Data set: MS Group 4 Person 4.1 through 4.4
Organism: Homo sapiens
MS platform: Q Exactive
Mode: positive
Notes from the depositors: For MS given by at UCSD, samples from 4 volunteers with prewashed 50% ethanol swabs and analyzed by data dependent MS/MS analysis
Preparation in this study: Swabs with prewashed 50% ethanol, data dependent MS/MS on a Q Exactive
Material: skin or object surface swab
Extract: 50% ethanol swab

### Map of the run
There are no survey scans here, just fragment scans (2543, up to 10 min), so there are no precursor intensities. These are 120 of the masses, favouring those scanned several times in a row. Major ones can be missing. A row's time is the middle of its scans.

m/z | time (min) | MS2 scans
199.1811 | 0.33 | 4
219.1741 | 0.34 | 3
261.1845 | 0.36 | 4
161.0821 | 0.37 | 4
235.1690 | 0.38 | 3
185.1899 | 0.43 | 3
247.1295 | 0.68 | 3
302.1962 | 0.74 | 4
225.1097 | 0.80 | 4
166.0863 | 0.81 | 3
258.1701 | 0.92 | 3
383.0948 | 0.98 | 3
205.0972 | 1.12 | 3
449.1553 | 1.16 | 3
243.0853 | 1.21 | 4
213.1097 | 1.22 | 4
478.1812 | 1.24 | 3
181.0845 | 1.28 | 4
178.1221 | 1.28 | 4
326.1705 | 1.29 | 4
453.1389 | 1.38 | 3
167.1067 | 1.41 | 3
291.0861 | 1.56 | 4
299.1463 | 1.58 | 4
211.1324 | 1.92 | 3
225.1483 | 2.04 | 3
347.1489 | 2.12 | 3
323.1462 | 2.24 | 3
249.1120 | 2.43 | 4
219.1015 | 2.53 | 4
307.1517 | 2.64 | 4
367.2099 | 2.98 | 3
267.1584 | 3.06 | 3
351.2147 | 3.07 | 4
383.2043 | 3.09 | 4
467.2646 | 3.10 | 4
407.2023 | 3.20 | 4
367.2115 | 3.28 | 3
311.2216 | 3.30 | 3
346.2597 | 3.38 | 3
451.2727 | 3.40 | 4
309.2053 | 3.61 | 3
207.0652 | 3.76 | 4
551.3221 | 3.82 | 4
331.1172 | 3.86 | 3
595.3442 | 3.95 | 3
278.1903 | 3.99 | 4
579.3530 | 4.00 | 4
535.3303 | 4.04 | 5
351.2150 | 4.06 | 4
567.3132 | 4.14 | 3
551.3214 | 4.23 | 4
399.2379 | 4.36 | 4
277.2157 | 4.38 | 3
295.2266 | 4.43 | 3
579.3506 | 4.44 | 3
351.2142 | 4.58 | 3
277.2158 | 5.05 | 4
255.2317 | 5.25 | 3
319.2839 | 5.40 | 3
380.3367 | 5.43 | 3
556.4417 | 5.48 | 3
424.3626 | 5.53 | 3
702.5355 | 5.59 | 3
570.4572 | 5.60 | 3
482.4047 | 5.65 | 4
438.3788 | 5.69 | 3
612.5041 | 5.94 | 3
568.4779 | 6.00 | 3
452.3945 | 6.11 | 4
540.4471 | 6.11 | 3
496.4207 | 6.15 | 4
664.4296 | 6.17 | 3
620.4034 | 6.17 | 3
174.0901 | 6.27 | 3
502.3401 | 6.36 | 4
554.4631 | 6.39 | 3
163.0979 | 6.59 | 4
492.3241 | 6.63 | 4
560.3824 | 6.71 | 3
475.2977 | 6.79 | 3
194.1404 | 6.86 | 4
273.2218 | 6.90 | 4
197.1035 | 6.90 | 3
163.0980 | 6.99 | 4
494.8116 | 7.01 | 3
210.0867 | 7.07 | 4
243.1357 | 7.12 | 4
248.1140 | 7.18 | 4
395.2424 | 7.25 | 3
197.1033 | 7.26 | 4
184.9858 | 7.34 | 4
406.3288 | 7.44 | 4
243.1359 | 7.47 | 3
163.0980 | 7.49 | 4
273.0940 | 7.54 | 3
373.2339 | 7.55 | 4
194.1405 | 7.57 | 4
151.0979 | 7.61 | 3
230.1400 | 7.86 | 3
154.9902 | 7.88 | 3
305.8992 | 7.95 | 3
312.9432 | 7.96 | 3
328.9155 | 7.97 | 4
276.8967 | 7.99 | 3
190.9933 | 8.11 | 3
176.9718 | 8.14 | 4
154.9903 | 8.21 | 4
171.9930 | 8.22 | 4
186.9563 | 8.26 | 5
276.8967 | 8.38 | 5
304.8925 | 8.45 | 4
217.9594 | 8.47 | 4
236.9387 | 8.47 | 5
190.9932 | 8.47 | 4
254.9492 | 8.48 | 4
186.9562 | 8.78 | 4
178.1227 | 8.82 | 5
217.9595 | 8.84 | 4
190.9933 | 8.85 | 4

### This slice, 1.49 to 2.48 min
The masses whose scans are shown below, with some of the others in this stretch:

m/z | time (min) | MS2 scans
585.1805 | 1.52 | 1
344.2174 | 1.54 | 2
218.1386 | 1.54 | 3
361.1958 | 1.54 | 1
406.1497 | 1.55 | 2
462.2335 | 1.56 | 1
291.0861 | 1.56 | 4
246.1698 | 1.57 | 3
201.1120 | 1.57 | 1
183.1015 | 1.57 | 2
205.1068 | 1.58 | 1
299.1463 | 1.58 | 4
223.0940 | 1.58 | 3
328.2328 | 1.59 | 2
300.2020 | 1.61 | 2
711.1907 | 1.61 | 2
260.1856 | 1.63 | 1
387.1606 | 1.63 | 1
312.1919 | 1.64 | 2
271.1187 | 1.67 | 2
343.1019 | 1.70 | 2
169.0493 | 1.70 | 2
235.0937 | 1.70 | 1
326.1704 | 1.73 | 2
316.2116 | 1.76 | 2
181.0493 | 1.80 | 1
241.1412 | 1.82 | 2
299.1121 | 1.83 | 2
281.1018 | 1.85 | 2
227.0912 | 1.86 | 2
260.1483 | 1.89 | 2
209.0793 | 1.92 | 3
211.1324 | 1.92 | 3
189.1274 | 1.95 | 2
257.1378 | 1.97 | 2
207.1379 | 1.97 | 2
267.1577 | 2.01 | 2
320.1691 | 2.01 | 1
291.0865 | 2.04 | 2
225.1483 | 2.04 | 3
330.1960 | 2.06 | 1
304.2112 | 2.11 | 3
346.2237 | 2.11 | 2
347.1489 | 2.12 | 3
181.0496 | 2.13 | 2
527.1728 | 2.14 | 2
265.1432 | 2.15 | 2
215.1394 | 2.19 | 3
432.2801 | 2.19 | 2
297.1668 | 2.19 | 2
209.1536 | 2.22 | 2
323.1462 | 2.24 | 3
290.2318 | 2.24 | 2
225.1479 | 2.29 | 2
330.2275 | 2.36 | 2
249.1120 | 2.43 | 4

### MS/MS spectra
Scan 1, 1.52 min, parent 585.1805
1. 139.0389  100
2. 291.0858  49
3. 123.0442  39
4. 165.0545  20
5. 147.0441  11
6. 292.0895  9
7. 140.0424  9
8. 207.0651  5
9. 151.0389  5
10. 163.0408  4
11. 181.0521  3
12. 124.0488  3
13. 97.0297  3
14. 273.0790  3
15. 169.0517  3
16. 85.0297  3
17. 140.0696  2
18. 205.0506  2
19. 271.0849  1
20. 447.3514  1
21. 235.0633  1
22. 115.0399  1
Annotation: Composition C26H33O15+; not identified further. Class: Flavonoids.
Fragment ions:
- 291.0858 C15H15O6+
- 207.0651 C11H11O4+
- 165.0545 C9H9O3+
- 151.0389 C8H7O3+
- 147.0441 C9H7O2+
- 139.0389 C7H7O3+
- 123.0442 C7H7O2+

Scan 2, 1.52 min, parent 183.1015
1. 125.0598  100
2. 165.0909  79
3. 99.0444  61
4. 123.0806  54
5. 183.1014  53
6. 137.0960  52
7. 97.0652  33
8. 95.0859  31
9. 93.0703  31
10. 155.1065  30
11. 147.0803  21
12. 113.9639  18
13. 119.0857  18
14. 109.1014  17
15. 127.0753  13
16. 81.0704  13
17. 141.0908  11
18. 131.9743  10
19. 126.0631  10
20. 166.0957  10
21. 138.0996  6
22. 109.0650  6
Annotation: Composition C10H15O3+; not identified further.
Fragment ions:
- 183.1014 C10H15O3+ (precursor)
- 165.0909 C10H13O2+ loss of H2O
- 155.1065 C9H15O2+ loss of CO
- 147.0803 C10H11O+ loss of 2 H2O
- 141.0908 C8H13O2+ loss of C2H2O
- 137.0960 C9H13O+ loss of CH2O2
- 127.0753 C7H11O2+ loss of C3H4O
- 125.0598 C7H9O2+ loss of C3H6O
- 123.0806 C8H11O+ loss of C2H4O2
- 119.0857 C9H11+ loss of CH2O2 + H2O
- 109.1014 C8H13+ loss of C2H2O3
- 109.0650 C7H9O+ loss of C3H6O2
- 99.0444 C5H7O2+ loss of C5H8O
- 97.0652 C6H9O+ loss of C4H6O2
- 95.0859 C7H11+ loss of C3H4O3
- 93.0703 C7H9+ loss of C3H6O3
- 81.0704 C6H9+ loss of C4H6O3

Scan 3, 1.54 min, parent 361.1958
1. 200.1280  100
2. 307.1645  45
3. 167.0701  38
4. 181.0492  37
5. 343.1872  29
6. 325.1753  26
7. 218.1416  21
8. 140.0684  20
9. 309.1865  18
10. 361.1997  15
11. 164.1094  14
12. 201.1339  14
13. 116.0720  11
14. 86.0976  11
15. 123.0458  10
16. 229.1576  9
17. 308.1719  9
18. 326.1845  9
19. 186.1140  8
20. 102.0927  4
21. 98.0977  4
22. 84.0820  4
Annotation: Best ion formula, uncertain: C16H29N2O7+.
Fragment ions:
- 361.1997 C16H29N2O7+ (precursor)
- 343.1872 C16H27N2O6+ loss of H2O
- 325.1753 C16H25N2O5+ loss of 2 H2O
- 308.1719 C13H26NO7+ loss of C3H3N
- 307.1645 C16H23N2O4+ loss of 3 H2O
- 218.1416 C13H18N2O+•
- 200.1280 C10H18NO3+ loss of C6H11NO4
- 181.0492 C9H9O4+
- 167.0701 C9H11O3+ loss of C7H18N2O4

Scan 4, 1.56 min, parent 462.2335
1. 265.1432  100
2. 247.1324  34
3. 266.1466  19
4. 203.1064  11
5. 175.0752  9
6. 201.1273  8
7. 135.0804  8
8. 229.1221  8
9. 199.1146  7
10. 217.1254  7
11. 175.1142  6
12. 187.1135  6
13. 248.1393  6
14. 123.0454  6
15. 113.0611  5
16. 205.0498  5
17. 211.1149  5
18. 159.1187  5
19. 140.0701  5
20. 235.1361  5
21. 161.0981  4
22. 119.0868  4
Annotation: Ion C21H36NO10+, likely [M+NH4]+ of C21H32O10; structure open.
Structure candidates for C21H32O10 [M+NH4]+, most likely first:
- dihydrophaseic acid 4-O-glucoside, CC(C=CC1(O)C2(C)COC1(C)CC(OC1OC(CO)C(O)C(O)C1O)C2)=CC(=O)O 0.28
- CC1C2(OC3OC(CO)C(O)C(O)C3O)CC34CC(=O)OC3(CC(O)C4C)C1(C)CO2 0.05
- none of these 0.67
Fragment ions:
- 265.1432 C15H21O4+ loss of C6H15NO6
- 247.1324 C15H19O3+
- 229.1221 C15H17O2+
- 205.0498 C11H9O4+
- 203.1064 C13H15O2+
- 201.1273 C14H17O+
- 175.0752 C11H11O2+
- 135.0804 C9H11O+

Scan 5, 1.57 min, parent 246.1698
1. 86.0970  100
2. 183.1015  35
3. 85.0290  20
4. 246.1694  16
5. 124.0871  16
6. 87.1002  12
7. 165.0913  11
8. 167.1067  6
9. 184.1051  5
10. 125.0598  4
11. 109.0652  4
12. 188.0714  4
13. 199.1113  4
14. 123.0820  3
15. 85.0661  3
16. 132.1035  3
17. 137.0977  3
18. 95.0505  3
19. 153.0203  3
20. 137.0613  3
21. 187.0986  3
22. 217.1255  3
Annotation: Composition C12H24NO4+; not identified further.
Fragment ions:
- 246.1694 C12H24NO4+ (precursor)
- 183.1015 C10H15O3+
- 167.1067 C10H15O2+
- 165.0913 C10H13O2+
- 86.0970 C5H12N+ loss of C7H12O4
- 85.0290 C4H5O2+ loss of C8H19NO2

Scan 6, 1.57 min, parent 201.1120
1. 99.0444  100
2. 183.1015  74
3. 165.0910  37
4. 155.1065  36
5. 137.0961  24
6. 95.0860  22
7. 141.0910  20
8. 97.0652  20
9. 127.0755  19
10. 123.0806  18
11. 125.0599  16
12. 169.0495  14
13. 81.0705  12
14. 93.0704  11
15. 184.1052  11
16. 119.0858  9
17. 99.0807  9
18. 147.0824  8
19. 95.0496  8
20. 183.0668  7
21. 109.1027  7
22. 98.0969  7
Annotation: Composition C10H17O4+; not identified further.
Fragment ions:
- 183.1015 C10H15O3+ loss of H2O
- 165.0910 C10H13O2+ loss of 2 H2O
- 155.1065 C9H15O2+ loss of CH2O2
- 141.0910 C8H13O2+ loss of C2H4O2
- 137.0961 C9H13O+ loss of CH2O2 + H2O
- 127.0755 C7H11O2+ loss of C3H6O2
- 125.0599 C7H9O2+ loss of C3H8O2
- 123.0806 C8H11O+ loss of C2H6O3
- 119.0858 C9H11+
- 99.0807 C6H11O+ loss of C4H6O3
- 99.0444 C5H7O2+ loss of C5H10O2
- 97.0652 C6H9O+ loss of C4H8O3
- 95.0860 C7H11+ loss of C3H6O4
- 95.0496 C6H7O+ loss of C4H10O3
- 93.0704 C7H9+ loss of C3H8O4
- 81.0705 C6H9+ loss of C4H8O4

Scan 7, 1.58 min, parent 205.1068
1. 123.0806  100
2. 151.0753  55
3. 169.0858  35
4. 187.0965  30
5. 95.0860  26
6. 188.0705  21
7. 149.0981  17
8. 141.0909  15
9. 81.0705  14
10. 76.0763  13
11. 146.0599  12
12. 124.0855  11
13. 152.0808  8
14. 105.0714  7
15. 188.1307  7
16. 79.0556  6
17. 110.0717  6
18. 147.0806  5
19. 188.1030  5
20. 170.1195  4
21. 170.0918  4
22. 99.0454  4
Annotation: Ion C9H17O5+, likely [M+H]+ of C9H16O5; structure open.
Fragment ions:
- 187.0965 C9H15O4+ loss of H2O
- 169.0858 C9H13O3+ loss of 2 H2O
- 151.0753 C9H11O2+ loss of 3 H2O
- 141.0909 C8H13O2+ loss of CH2O2 + H2O
- 123.0806 C8H11O+
- 95.0860 C7H11+ loss of C2H6O5
- 81.0705 C6H9+ loss of C3H8O5

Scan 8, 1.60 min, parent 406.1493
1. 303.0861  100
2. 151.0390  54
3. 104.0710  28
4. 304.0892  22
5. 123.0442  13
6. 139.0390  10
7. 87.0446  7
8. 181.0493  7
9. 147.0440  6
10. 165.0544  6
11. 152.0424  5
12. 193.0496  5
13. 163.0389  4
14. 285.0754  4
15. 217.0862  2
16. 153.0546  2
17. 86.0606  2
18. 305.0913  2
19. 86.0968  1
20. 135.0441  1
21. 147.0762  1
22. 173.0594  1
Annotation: Ion C20H24NO8+, likely [M+H]+ of C20H23NO8; structure open. Class: Flavonoids.
Structure candidates for C20H23NO8 [M+H]+, most likely first:
- O=C(O)CCCNCc1c(O)cc(O)c2c1OC(c1ccc(O)c(O)c1)C(O)C2 (in silico) 0.20
- none of these 0.80
Fragment ions:
- 303.0861 C16H15O6+ loss of C4H9NO2
- 193.0496 C10H9O4+
- 181.0493 C9H9O4+
- 165.0544 C9H9O3+
- 163.0389 C9H7O3+
- 151.0390 C8H7O3+
- 147.0440 C9H7O2+
- 139.0390 C7H7O3+
- 123.0442 C7H7O2+
- 104.0710 C4H10NO2+
- 87.0446 C4H7O2+

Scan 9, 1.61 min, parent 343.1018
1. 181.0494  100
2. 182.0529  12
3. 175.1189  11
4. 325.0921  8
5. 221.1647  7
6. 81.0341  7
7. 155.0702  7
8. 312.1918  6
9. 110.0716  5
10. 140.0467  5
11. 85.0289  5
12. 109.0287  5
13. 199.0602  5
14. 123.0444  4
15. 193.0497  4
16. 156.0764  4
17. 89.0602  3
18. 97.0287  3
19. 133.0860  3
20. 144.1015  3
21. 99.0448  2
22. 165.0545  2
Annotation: Composition C15H19O9+; not identified further.
Fragment ions:
- 325.0921 C15H17O8+ loss of H2O
- 199.0602 C9H11O5+ loss of C6H8O4
- 181.0494 C9H9O4+ loss of C6H10O5
- 155.0702 C8H11O3+ loss of C7H8O6
- 109.0287 C6H5O2+
- 85.0289 C4H5O2+
- 81.0341 C5H5O+

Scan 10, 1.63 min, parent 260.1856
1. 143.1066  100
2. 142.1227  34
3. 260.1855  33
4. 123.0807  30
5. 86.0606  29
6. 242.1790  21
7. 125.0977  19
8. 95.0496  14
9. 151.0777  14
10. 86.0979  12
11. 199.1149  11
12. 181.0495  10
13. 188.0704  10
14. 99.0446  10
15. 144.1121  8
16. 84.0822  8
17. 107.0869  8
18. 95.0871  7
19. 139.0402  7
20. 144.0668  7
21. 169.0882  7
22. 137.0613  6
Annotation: Best ion formula, uncertain: C13H26NO4+. The call may need more than this one scan.
Fragment ions:
- 260.1855 C13H26NO4+ (precursor)
- 143.1066 C8H15O2+ loss of C5H11NO2
- 142.1227 C8H16NO+ loss of C5H10O3
- 123.0807 C8H11O+
- 99.0446 C5H7O2+ loss of C8H19NO2
- 95.0496 C6H7O+
- 86.0606 C4H8NO+ loss of C9H18O3

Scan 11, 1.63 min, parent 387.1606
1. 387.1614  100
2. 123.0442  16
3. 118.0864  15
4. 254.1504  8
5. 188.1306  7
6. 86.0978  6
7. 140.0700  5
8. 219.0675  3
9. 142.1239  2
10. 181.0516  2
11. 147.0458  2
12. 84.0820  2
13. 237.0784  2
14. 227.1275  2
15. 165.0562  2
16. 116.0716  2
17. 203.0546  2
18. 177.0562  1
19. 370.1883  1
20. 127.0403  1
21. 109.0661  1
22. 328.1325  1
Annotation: Low-mass fragments fit 123.0442 C7H7O2+, 118.0864 C5H12NO2+.

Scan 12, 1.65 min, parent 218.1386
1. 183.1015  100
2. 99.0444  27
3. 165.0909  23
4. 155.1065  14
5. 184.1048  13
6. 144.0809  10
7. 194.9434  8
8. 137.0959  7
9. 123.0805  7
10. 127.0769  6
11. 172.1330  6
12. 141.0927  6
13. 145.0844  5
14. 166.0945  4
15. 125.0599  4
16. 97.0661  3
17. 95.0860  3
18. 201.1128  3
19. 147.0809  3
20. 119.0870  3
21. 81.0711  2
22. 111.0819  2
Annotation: Composition C10H20NO4+; not identified further.
Fragment ions:
- 183.1015 C10H15O3+ loss of H2O + NH3
- 172.1330 C9H18NO2+ loss of CH2O2
- 165.0909 C10H13O2+ loss of 2 H2O + NH3
- 155.1065 C9H15O2+ loss of CH5NO2
- 137.0959 C9H13O+
- 125.0599 C7H9O2+
- 123.0805 C8H11O+
- 99.0444 C5H7O2+ loss of C5H13NO2

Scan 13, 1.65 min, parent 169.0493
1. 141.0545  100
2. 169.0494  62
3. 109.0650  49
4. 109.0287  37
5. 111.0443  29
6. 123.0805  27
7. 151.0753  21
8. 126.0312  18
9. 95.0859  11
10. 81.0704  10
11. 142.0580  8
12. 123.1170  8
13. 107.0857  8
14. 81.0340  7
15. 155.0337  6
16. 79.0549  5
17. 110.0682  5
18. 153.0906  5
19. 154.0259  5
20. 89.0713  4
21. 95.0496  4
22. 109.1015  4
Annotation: Composition C8H9O4+; not identified further.
Fragment ions:
- 169.0494 C8H9O4+ (precursor)
- 155.0337 C7H7O4+ loss of CH2
- 141.0545 C7H9O3+ loss of CO
- 126.0312 C6H6O3+•
- 111.0443 C6H7O2+ loss of C2H2O2
- 109.0287 C6H5O2+ loss of C2H4O2
- 95.0496 C6H7O+ loss of C2H2O3
- 81.0704 C6H9+ loss of C2O4
- 81.0340 C5H5O+ loss of C3H4O3
- 79.0549 C6H7+ loss of C2H2O4

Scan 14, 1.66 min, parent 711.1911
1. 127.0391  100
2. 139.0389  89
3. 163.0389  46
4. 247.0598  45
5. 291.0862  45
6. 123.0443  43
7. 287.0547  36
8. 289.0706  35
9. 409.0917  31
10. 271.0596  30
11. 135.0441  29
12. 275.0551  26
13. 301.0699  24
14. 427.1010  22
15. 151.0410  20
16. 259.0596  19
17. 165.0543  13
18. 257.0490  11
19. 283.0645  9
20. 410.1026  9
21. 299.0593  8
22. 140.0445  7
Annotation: Ion C35H35O16+, likely [M+H]+ of C35H34O16; structure open.
Structure candidates for C35H34O16 [M+H]+, most likely first:
- Oc1cc(O)c2c(c1)OC(c1ccc(O)c(O)c1)C(OC1OCC(O)C(O)C1O)C2c1c(O)cc(O)c2c1OC(c1ccc(O)c(O)c1)C(O)C2 (in silico) 0.16
- Oc1cc(O)c2c(c1)OC(c1ccc(O)c(O)c1)C(O)C2c1c(OC2OCC(O)C(O)C2O)cc(O)c2c1OC(c1ccc(O)c(O)c1)C(O)C2 0.06
- none of these 0.78
Fragment ions:
- 427.1010 C22H19O9+
- 409.0917 C22H17O8+
- 301.0699 C16H13O6+
- 291.0862 C15H15O6+
- 289.0706 C15H13O6+
- 287.0547 C15H11O6+
- 275.0551 C14H11O6+
- 271.0596 C15H11O5+
- 259.0596 C14H11O5+
- 247.0598 C13H11O5+
- 165.0543 C9H9O3+
- 163.0389 C9H7O3+
- 139.0389 C7H7O3+
- 135.0441 C8H7O2+
- 127.0391 C6H7O3+
- 123.0443 C7H7O2+

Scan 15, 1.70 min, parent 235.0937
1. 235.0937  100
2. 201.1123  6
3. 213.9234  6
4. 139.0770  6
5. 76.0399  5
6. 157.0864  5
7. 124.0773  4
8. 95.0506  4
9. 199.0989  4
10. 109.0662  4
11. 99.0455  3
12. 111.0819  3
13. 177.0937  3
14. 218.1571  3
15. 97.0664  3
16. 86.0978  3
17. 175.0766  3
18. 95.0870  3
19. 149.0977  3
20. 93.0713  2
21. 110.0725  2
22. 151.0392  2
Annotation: Low-mass fragments fit 157.0864 C8H13O3+, 76.0399 C2H6NO2+.

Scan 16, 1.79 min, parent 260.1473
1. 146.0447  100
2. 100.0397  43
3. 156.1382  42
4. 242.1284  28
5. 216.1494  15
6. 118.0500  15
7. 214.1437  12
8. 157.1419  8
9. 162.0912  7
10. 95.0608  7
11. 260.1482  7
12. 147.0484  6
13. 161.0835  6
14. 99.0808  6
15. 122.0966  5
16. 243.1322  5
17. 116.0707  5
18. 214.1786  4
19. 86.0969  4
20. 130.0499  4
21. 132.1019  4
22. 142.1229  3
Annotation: Low-mass fragments fit 156.1382 C9H18NO+, 122.0966 C8H12N+, 95.0608 C5H7N2+.

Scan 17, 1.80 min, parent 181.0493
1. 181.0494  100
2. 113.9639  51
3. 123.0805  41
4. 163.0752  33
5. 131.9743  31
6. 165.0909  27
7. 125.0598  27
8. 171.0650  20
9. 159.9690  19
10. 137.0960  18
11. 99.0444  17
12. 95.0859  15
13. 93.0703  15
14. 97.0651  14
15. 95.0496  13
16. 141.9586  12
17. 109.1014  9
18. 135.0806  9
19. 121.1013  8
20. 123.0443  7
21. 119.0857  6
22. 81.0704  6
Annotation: Composition C9H9O4+; not identified further. Much of the strong signal is not assigned to this ion.

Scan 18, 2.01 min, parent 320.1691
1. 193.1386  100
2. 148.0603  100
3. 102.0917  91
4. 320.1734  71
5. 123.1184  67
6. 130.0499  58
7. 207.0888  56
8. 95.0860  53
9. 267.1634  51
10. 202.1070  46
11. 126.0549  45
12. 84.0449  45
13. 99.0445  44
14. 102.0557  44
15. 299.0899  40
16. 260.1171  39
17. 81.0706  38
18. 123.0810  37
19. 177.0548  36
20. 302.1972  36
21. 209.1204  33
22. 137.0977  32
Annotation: Low-mass fragments fit 130.0499 C5H8NO3+, 126.0549 C6H8NO2+, 123.0810 C8H11O+, 102.0917 C5H12NO+, 102.0557 C4H8NO2+, 99.0445 C5H7O2+, 95.0860 C7H11+, 84.0449 C4H6NO+, 81.0706 C6H9+. Possible markers: 84.0449 (glutamate or glutamine fragment).

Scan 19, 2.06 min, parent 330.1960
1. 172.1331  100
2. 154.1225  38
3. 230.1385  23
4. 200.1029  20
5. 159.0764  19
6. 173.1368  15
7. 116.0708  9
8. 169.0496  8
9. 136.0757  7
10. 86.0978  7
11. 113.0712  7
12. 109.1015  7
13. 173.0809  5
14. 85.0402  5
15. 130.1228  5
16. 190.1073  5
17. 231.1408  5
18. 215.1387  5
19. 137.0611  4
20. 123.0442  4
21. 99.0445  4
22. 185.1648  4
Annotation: Low-mass fragments fit 154.1225 C9H16NO+, 136.0757 C8H10NO+, 116.0708 C5H10NO2+, 113.0712 C5H9N2O+, 109.1015 C8H13+.

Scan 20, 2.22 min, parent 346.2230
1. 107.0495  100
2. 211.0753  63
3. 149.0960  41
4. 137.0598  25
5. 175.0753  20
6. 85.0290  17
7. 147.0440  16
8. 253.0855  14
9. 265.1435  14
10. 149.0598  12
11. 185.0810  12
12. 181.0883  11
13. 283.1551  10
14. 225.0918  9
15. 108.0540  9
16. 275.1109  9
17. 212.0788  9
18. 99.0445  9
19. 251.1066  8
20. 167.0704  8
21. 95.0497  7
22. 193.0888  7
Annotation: Low-mass fragments fit 107.0495 C7H7O+, 99.0445 C5H7O2+, 95.0497 C6H7O+, 85.0290 C4H5O2+.

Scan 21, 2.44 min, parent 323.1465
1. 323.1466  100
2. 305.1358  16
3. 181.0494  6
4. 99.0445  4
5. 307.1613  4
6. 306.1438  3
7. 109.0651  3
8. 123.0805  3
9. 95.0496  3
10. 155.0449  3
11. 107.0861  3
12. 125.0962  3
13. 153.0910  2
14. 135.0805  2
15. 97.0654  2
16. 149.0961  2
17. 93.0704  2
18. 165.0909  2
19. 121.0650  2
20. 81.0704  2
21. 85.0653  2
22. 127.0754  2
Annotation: Ion C15H24NaO6+, likely [M+Na]+ of C15H24O6; structure open. A better scan would help confirm this.
Fragment ions:
- 323.1466 C15H24NaO6+ (precursor)
- 306.1438 C15H23NaO5+•
- 305.1358 C15H22NaO5+ loss of H2O
- 181.0494 C9H9O4+
- 165.0909 C10H13O2+ loss of C5H11NaO4
- 153.0910 C9H13O2+ loss of C6H11NaO4
- 149.0961 C10H13O+ loss of C5H11NaO5
- 135.0805 C9H11O+ loss of C6H13NaO5
- 127.0754 C7H11O2+ loss of C8H13NaO4
- 125.0962 C8H13O+ loss of C7H11NaO5
- 123.0805 C8H11O+
- 121.0650 C8H9O+
- 109.0651 C7H9O+
- 107.0861 C8H11+
- 99.0445 C5H7O2+
- 97.0654 C6H9O+
- 95.0496 C6H7O+
- 93.0704 C7H9+
- 85.0653 C5H9O+
- 81.0704 C6H9+

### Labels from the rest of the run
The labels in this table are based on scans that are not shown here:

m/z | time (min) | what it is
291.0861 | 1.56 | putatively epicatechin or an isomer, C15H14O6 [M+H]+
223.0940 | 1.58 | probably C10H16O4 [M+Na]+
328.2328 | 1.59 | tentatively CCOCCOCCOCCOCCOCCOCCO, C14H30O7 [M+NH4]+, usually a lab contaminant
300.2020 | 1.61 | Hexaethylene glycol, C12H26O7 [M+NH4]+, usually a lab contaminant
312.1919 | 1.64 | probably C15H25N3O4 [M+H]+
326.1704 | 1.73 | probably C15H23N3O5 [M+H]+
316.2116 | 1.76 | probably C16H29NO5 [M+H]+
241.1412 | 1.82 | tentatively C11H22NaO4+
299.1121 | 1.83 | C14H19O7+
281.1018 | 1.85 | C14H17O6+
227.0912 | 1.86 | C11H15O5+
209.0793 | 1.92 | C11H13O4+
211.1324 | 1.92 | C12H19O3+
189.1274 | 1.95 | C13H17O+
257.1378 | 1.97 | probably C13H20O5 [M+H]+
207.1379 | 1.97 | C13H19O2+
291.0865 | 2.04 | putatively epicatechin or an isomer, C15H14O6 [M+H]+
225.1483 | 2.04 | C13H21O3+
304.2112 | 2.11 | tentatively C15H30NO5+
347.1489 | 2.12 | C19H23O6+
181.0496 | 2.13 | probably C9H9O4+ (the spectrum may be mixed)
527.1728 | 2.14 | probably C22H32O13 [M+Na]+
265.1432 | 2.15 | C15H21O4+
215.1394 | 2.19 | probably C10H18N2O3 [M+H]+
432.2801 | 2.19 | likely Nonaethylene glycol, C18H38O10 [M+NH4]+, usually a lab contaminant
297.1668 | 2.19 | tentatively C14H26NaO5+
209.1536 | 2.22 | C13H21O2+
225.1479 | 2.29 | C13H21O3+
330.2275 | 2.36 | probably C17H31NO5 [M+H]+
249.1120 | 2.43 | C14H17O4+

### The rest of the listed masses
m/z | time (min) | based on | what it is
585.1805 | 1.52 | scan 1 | C26H33O15+
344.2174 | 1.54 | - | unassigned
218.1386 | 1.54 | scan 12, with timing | probably [M+NH4]+ of the molecule that gives 223.0940 (C10H16O4)
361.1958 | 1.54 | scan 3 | tentatively C16H29N2O7+
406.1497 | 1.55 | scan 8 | probably C20H23NO8 [M+H]+
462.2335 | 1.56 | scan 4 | probably C21H32O10 [M+NH4]+
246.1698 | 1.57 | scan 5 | C12H24NO4+
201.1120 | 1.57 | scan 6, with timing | probably [M+H]+ of the molecule that gives 223.0940 (C10H16O4)
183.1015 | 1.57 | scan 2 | C10H15O3+
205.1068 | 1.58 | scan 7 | probably C9H16O5 [M+H]+
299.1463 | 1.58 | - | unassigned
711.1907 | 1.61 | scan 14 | probably C35H34O16 [M+H]+
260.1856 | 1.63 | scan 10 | tentatively C13H26NO4+
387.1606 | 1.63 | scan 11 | unassigned
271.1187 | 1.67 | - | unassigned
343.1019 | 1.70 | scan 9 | C15H19O9+
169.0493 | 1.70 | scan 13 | C8H9O4+
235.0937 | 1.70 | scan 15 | unassigned
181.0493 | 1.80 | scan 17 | probably C9H9O4+ (the spectrum may be mixed)
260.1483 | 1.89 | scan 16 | unassigned
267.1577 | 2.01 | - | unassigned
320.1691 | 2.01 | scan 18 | unassigned
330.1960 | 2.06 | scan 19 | unassigned
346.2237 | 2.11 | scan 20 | unassigned
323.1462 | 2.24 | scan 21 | probably C15H24O6 [M+Na]+
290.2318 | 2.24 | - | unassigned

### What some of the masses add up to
- At 1.58 min, 3 masses probably come from one molecule, C10H16O4: 223.0940 [M+Na]+, 201.1120 [M+H]+ and 218.1386 [M+NH4]+.